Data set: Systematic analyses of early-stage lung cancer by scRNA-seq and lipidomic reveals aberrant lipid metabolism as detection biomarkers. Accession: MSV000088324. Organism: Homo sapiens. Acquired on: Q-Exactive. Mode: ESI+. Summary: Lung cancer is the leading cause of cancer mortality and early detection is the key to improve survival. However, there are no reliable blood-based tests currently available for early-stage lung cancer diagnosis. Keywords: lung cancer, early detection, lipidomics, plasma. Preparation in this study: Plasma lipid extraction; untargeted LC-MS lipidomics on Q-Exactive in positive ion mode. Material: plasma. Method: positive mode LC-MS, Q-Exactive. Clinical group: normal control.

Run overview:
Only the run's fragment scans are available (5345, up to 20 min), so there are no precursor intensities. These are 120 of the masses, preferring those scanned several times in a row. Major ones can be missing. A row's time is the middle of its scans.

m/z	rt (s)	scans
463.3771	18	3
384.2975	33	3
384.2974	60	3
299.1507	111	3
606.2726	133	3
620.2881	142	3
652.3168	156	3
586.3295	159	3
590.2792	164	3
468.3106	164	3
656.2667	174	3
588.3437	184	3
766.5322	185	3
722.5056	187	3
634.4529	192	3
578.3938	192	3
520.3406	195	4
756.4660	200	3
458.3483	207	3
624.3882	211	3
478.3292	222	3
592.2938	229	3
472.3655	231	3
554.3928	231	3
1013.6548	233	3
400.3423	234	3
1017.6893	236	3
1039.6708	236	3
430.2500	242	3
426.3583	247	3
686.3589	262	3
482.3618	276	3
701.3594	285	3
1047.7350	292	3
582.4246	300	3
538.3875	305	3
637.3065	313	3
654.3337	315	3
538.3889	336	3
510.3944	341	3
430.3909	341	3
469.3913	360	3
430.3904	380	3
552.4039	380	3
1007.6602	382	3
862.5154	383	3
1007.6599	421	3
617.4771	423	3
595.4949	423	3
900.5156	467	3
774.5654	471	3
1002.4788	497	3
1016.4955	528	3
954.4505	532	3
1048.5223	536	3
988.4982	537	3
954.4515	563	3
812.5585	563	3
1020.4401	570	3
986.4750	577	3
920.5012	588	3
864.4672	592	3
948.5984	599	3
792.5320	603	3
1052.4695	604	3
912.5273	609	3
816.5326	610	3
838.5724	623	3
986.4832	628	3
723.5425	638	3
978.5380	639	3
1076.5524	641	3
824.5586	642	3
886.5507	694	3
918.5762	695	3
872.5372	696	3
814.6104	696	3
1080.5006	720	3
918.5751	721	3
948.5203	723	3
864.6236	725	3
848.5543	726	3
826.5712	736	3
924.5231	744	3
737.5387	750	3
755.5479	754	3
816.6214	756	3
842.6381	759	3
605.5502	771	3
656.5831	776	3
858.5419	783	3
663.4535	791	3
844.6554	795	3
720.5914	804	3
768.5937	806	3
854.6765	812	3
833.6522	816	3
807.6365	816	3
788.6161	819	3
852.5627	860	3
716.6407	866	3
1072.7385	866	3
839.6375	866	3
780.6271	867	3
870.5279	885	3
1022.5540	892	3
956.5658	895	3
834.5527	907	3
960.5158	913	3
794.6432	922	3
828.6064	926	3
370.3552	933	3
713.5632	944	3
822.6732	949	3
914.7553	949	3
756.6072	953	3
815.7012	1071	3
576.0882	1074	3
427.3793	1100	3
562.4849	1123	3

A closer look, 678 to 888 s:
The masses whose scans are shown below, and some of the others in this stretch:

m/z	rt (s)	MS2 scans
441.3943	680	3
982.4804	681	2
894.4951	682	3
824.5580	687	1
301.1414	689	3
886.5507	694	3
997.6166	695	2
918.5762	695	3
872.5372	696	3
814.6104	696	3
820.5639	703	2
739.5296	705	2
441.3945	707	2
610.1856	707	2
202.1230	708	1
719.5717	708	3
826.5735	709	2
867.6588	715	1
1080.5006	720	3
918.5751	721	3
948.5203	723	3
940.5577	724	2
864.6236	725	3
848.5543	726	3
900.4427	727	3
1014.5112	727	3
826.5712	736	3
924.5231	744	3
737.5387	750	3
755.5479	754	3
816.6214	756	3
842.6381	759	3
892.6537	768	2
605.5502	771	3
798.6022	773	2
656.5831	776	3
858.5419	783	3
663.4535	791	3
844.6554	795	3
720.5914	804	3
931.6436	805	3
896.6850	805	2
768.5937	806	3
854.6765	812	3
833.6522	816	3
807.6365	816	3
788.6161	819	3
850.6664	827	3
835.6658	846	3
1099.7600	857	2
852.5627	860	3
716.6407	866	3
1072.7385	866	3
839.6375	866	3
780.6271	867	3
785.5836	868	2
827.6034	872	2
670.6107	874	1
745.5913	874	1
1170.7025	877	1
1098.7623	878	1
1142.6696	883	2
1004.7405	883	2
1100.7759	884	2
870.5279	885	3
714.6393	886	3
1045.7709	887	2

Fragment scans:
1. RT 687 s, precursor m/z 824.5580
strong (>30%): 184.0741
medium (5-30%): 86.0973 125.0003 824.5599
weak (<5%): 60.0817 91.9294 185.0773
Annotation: Best ion formula, uncertain: C44H84KNO8P+. Another ion of the same compound would help confirm this.
Peak formulas, by exact mass: 86.0973 C5H12N+; 824.5599 precursor

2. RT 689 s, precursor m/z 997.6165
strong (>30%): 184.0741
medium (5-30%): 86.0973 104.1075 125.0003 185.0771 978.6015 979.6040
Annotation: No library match. Formula: undetermined. By mass alone: 104.1075 C5H14NO+, 86.0973 C5H12N+.

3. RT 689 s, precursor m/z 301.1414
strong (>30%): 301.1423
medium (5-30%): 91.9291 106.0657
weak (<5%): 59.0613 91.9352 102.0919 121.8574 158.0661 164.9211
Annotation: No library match. Formula: undetermined. By mass alone: 106.0657 C7H8N+, 59.0613 C2H7N2+.

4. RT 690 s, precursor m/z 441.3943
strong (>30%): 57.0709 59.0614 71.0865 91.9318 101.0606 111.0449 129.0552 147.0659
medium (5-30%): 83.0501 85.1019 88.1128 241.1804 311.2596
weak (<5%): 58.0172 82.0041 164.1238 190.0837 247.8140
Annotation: C27H53O4+; most likely C27H52O4 as [M+H]+. No structure assigned.
Structure candidates for C27H52O4 [M+H]+, most likely first: CCCCCCCCCCCCCOC(=O)CCCCC(=O)OCCCCCCCC (in silico), p=14%; something else, p=86%
Peak formulas, by exact mass: 57.0709 C4H9+; 71.0865 C5H11+; 83.0501 C5H7O+; 85.1019 C6H13+; 101.0606 C5H9O2+; 111.0449 C6H7O2+; 129.0552 C6H9O3+; 147.0659 C6H11O4+; 241.1804 C14H25O3+; 311.2596 C19H35O3+

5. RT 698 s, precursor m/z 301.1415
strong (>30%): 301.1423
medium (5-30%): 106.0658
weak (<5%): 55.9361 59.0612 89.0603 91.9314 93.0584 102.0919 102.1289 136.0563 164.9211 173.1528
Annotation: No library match. Formula: undetermined. By mass alone: 106.0658 C7H8N+, 102.1289 C6H16N+, 89.0603 C4H9O2+, 59.0612 C2H7N2+.

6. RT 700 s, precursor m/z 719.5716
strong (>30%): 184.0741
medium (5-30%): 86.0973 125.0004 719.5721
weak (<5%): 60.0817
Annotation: C39H80N2O7P+; most likely C39H79N2O7P as [M+H]+. No structure assigned.
Peak formulas, by exact mass: 86.0973 C5H12N+; 125.0004 C2H6O4P+; 719.5721 precursor

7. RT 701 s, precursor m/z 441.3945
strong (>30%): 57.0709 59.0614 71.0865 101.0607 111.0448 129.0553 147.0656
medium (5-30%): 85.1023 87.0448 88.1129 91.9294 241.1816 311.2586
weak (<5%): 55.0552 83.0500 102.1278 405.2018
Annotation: C27H53O4+; most likely C27H52O4 as [M+H]+. No structure assigned.
Structure candidates for C27H52O4 [M+H]+, most likely first: CCCCCCCCCCCCCOC(=O)CCCCC(=O)OCCCCCCCC (in silico), p=14%; something else, p=86%
Peak formulas, by exact mass: 57.0709 C4H9+; 71.0865 C5H11+; 85.1023 C6H13+; 87.0448 C4H7O2+; 101.0607 C5H9O2+; 111.0448 C6H7O2+; 129.0553 C6H9O3+; 147.0656 C6H11O4+; 241.1816 C14H25O3+; 311.2586 C19H35O3+

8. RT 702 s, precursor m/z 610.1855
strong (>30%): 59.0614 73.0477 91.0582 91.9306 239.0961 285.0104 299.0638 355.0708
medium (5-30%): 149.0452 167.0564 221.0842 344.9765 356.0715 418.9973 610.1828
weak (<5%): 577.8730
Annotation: Reads as siloxane background ion.

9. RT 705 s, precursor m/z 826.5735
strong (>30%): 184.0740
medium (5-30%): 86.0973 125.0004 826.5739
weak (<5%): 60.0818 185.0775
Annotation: Best ion formula, uncertain: C49H81NO7P+. Another ion of the same compound would help confirm this.
Peak formulas, by exact mass: 86.0973 C5H12N+; 125.0004 C2H6O4P+; 826.5739 precursor

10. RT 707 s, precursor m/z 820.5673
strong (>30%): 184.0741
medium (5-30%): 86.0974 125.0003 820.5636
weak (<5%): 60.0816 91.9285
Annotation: Best ion formula, uncertain: C43H83NO11P+. Class: Glycerophospholipids.
Peak formulas, by exact mass: 60.0816 C3H10N+; 86.0974 C5H12N+; 125.0003 C2H6O4P+

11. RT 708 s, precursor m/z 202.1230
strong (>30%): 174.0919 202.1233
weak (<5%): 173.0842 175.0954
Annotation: Tentatively 6-ethoxy-2,4-dimethylquinoline, CCOc1ccc2nc(C)cc(C)c2c1 (C13H15NO, [M+H]+).
Structure candidates for C13H15NO [M+H]+, most likely first: 6-ethoxy-2,4-dimethylquinoline, CCOc1ccc2nc(C)cc(C)c2c1, p=67%; something else, p=33%
Peak formulas, by exact mass: 174.0919 C11H12NO+; 202.1233 precursor

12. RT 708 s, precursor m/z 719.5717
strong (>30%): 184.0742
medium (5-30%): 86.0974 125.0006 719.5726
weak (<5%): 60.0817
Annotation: C39H80N2O7P+; most likely C39H79N2O7P as [M+H]+. No structure assigned.
Peak formulas, by exact mass: 86.0974 C5H12N+; 125.0006 C2H6O4P+; 719.5726 precursor

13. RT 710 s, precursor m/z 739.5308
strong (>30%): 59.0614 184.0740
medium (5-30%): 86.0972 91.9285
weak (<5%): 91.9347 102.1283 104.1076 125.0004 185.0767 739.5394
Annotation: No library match. Formula: undetermined. By mass alone: 86.0972 C5H12N+, 59.0614 C2H7N2+.

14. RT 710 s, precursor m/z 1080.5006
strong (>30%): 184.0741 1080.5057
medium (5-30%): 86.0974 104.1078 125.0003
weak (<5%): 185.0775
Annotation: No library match. Formula: undetermined. By mass alone: 104.1078 C5H14NO+, 86.0974 C5H12N+.

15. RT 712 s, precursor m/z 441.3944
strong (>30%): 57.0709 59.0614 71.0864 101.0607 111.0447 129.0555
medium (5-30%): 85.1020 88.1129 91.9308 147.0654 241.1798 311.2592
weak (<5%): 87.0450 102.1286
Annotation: C27H53O4+; most likely C27H52O4 as [M+H]+. No structure assigned.
Structure candidates for C27H52O4 [M+H]+, most likely first: CCCCCCCCCCCCCOC(=O)CCCCC(=O)OCCCCCCCC (in silico), p=14%; something else, p=86%
Peak formulas, by exact mass: 57.0709 C4H9+; 71.0864 C5H11+; 85.1020 C6H13+; 101.0607 C5H9O2+; 111.0447 C6H7O2+; 129.0555 C6H9O3+; 147.0654 C6H11O4+; 311.2592 C19H35O3+

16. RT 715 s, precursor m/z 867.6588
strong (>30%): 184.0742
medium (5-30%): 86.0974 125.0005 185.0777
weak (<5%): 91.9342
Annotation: Best ion formula, uncertain: C49H92N2O8P+.
Peak formulas, by exact mass: 86.0974 C5H12N+; 125.0005 C2H6O4P+

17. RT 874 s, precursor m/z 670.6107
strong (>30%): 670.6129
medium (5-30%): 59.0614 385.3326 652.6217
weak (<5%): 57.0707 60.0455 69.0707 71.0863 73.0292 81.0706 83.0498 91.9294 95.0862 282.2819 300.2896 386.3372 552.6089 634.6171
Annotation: Ion formula C42H81NNaO3+; adduct and structure open. Another ion of the same compound would help confirm this.
Peak formulas, by exact mass: 57.0707 C4H9+; 60.0455 C2H6NO+; 69.0707 C5H9+; 71.0863 C5H11+; 73.0292 C3H5O2+; 81.0706 C6H9+; 83.0498 C5H7O+; 95.0862 C7H11+; 282.2819 C18H36NO+; 552.6089 C37H78NO+; 670.6129 precursor

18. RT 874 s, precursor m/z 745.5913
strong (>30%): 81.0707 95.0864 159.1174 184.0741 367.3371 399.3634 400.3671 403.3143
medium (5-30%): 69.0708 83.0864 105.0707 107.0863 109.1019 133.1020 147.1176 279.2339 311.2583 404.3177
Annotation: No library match. Formula: undetermined. By mass alone: 159.1174 C12H15+, 147.1176 C11H15+, 133.1020 C10H13+, 109.1019 C8H13+, 107.0863 C8H11+, 105.0707 C8H9+, 95.0864 C7H11+, 83.0864 C6H11+, 81.0707 C6H9+, 69.0708 C5H9+.

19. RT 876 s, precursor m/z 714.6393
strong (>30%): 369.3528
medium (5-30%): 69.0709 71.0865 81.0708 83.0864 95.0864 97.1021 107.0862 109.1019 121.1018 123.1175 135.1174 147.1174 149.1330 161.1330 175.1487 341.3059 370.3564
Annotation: Best ion formula, uncertain: C46H84NO4+.
Peak formulas, by exact mass: 69.0709 C5H9+; 71.0865 C5H11+; 81.0708 C6H9+; 83.0864 C6H11+; 95.0864 C7H11+; 97.1021 C7H13+; 107.0862 C8H11+; 109.1019 C8H13+; 121.1018 C9H13+; 123.1175 C9H15+; 135.1174 C10H15+; 147.1174 C11H15+; 149.1330 C11H17+; 161.1330 C12H17+; 175.1487 C13H19+; 341.3059 C21H41O3+; 369.3528 C27H45+

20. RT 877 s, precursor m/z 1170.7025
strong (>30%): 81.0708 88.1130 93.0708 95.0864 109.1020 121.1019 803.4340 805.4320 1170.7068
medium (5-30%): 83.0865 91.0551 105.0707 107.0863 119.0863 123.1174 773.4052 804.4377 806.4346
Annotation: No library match. Formula: undetermined. By mass alone: 123.1174 C9H15+, 121.1019 C9H13+, 119.0863 C9H11+, 109.1020 C8H13+, 107.0863 C8H11+, 105.0707 C8H9+, 95.0864 C7H11+, 93.0708 C7H9+, 91.0551 C7H7+, 88.1130 C5H14N+, 83.0865 C6H11+, 81.0708 C6H9+.

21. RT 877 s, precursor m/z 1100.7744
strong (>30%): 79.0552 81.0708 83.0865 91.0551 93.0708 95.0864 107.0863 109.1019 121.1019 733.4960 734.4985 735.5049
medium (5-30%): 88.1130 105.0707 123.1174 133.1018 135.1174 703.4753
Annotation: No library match. Formula: undetermined. By mass alone: 135.1174 C10H15+, 133.1018 C10H13+, 123.1174 C9H15+, 121.1019 C9H13+, 109.1019 C8H13+, 107.0863 C8H11+, 105.0707 C8H9+, 95.0864 C7H11+, 93.0708 C7H9+, 91.0551 C7H7+, 88.1130 C5H14N+, 83.0865 C6H11+, 81.0708 C6H9+, 79.0552 C6H7+.

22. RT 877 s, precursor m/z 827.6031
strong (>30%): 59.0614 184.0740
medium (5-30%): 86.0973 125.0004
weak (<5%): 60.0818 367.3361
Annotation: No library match. Formula: undetermined. By mass alone: 86.0973 C5H12N+, 59.0614 C2H7N2+.

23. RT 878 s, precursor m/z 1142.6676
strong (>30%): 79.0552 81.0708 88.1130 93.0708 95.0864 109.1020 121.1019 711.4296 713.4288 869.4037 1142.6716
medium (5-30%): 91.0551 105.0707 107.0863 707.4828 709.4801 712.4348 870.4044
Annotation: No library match. Formula: undetermined. By mass alone: 121.1019 C9H13+, 109.1020 C8H13+, 107.0863 C8H11+, 105.0707 C8H9+, 95.0864 C7H11+, 93.0708 C7H9+, 91.0551 C7H7+, 88.1130 C5H14N+, 81.0708 C6H9+, 79.0552 C6H7+.

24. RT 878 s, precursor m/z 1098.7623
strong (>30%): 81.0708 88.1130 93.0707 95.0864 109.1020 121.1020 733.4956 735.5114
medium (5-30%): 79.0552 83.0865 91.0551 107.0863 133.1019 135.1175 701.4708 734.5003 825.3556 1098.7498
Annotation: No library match. Formula: undetermined. By mass alone: 135.1175 C10H15+, 133.1019 C10H13+, 121.1020 C9H13+, 109.1020 C8H13+, 107.0863 C8H11+, 95.0864 C7H11+, 93.0707 C7H9+, 91.0551 C7H7+, 88.1130 C5H14N+, 83.0865 C6H11+, 81.0708 C6H9+, 79.0552 C6H7+.

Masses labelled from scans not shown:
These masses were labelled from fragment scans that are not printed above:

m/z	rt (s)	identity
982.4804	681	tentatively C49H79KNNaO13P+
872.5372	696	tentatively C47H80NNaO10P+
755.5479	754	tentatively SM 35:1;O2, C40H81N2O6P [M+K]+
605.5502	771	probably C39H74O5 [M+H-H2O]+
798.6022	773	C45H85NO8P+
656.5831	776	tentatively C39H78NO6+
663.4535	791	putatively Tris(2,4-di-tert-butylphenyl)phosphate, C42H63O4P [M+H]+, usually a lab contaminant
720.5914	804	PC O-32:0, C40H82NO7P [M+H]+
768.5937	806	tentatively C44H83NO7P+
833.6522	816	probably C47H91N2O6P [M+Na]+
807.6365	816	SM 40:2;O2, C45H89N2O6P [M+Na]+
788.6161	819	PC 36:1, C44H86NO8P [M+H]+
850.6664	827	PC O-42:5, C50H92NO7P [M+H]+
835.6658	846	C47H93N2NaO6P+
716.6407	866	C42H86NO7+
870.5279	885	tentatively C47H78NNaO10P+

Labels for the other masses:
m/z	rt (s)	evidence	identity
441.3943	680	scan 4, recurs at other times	probably C27H52O4 [M+H]+ (perhaps background, or a peak's tail)
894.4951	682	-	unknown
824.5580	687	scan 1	tentatively C44H84KNO8P+
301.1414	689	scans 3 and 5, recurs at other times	unknown (perhaps background, or a peak's tail)
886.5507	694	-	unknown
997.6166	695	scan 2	unknown
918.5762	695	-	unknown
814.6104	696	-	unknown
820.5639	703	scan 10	tentatively C43H83NO11P+
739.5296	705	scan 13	unknown
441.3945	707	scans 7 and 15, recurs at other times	probably C27H52O4 [M+H]+ (perhaps background, or a peak's tail)
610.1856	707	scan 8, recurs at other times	probably a siloxane background ion (perhaps background, or a peak's tail)
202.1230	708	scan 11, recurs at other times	tentatively 6-ethoxy-2,4-dimethylquinoline, C13H15NO [M+H]+ (perhaps background, or a peak's tail)
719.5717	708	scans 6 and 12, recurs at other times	probably C39H79N2O7P [M+H]+ (perhaps background, or a peak's tail)
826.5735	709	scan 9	tentatively C49H81NO7P+
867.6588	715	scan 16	tentatively C49H92N2O8P+
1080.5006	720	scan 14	unknown
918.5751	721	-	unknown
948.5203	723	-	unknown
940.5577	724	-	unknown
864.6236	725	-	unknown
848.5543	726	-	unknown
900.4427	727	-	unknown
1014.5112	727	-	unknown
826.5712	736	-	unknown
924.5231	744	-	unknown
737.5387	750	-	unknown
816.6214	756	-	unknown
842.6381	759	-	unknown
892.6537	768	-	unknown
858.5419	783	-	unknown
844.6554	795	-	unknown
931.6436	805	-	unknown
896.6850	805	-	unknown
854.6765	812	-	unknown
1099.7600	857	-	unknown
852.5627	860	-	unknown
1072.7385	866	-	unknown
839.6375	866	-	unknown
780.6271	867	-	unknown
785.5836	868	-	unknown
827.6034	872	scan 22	unknown
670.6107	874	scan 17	probably C42H81NNaO3+
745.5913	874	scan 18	unknown
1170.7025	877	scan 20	unknown
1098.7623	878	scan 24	unknown
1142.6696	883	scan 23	unknown
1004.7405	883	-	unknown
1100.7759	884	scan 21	unknown
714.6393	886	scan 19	tentatively C46H84NO4+
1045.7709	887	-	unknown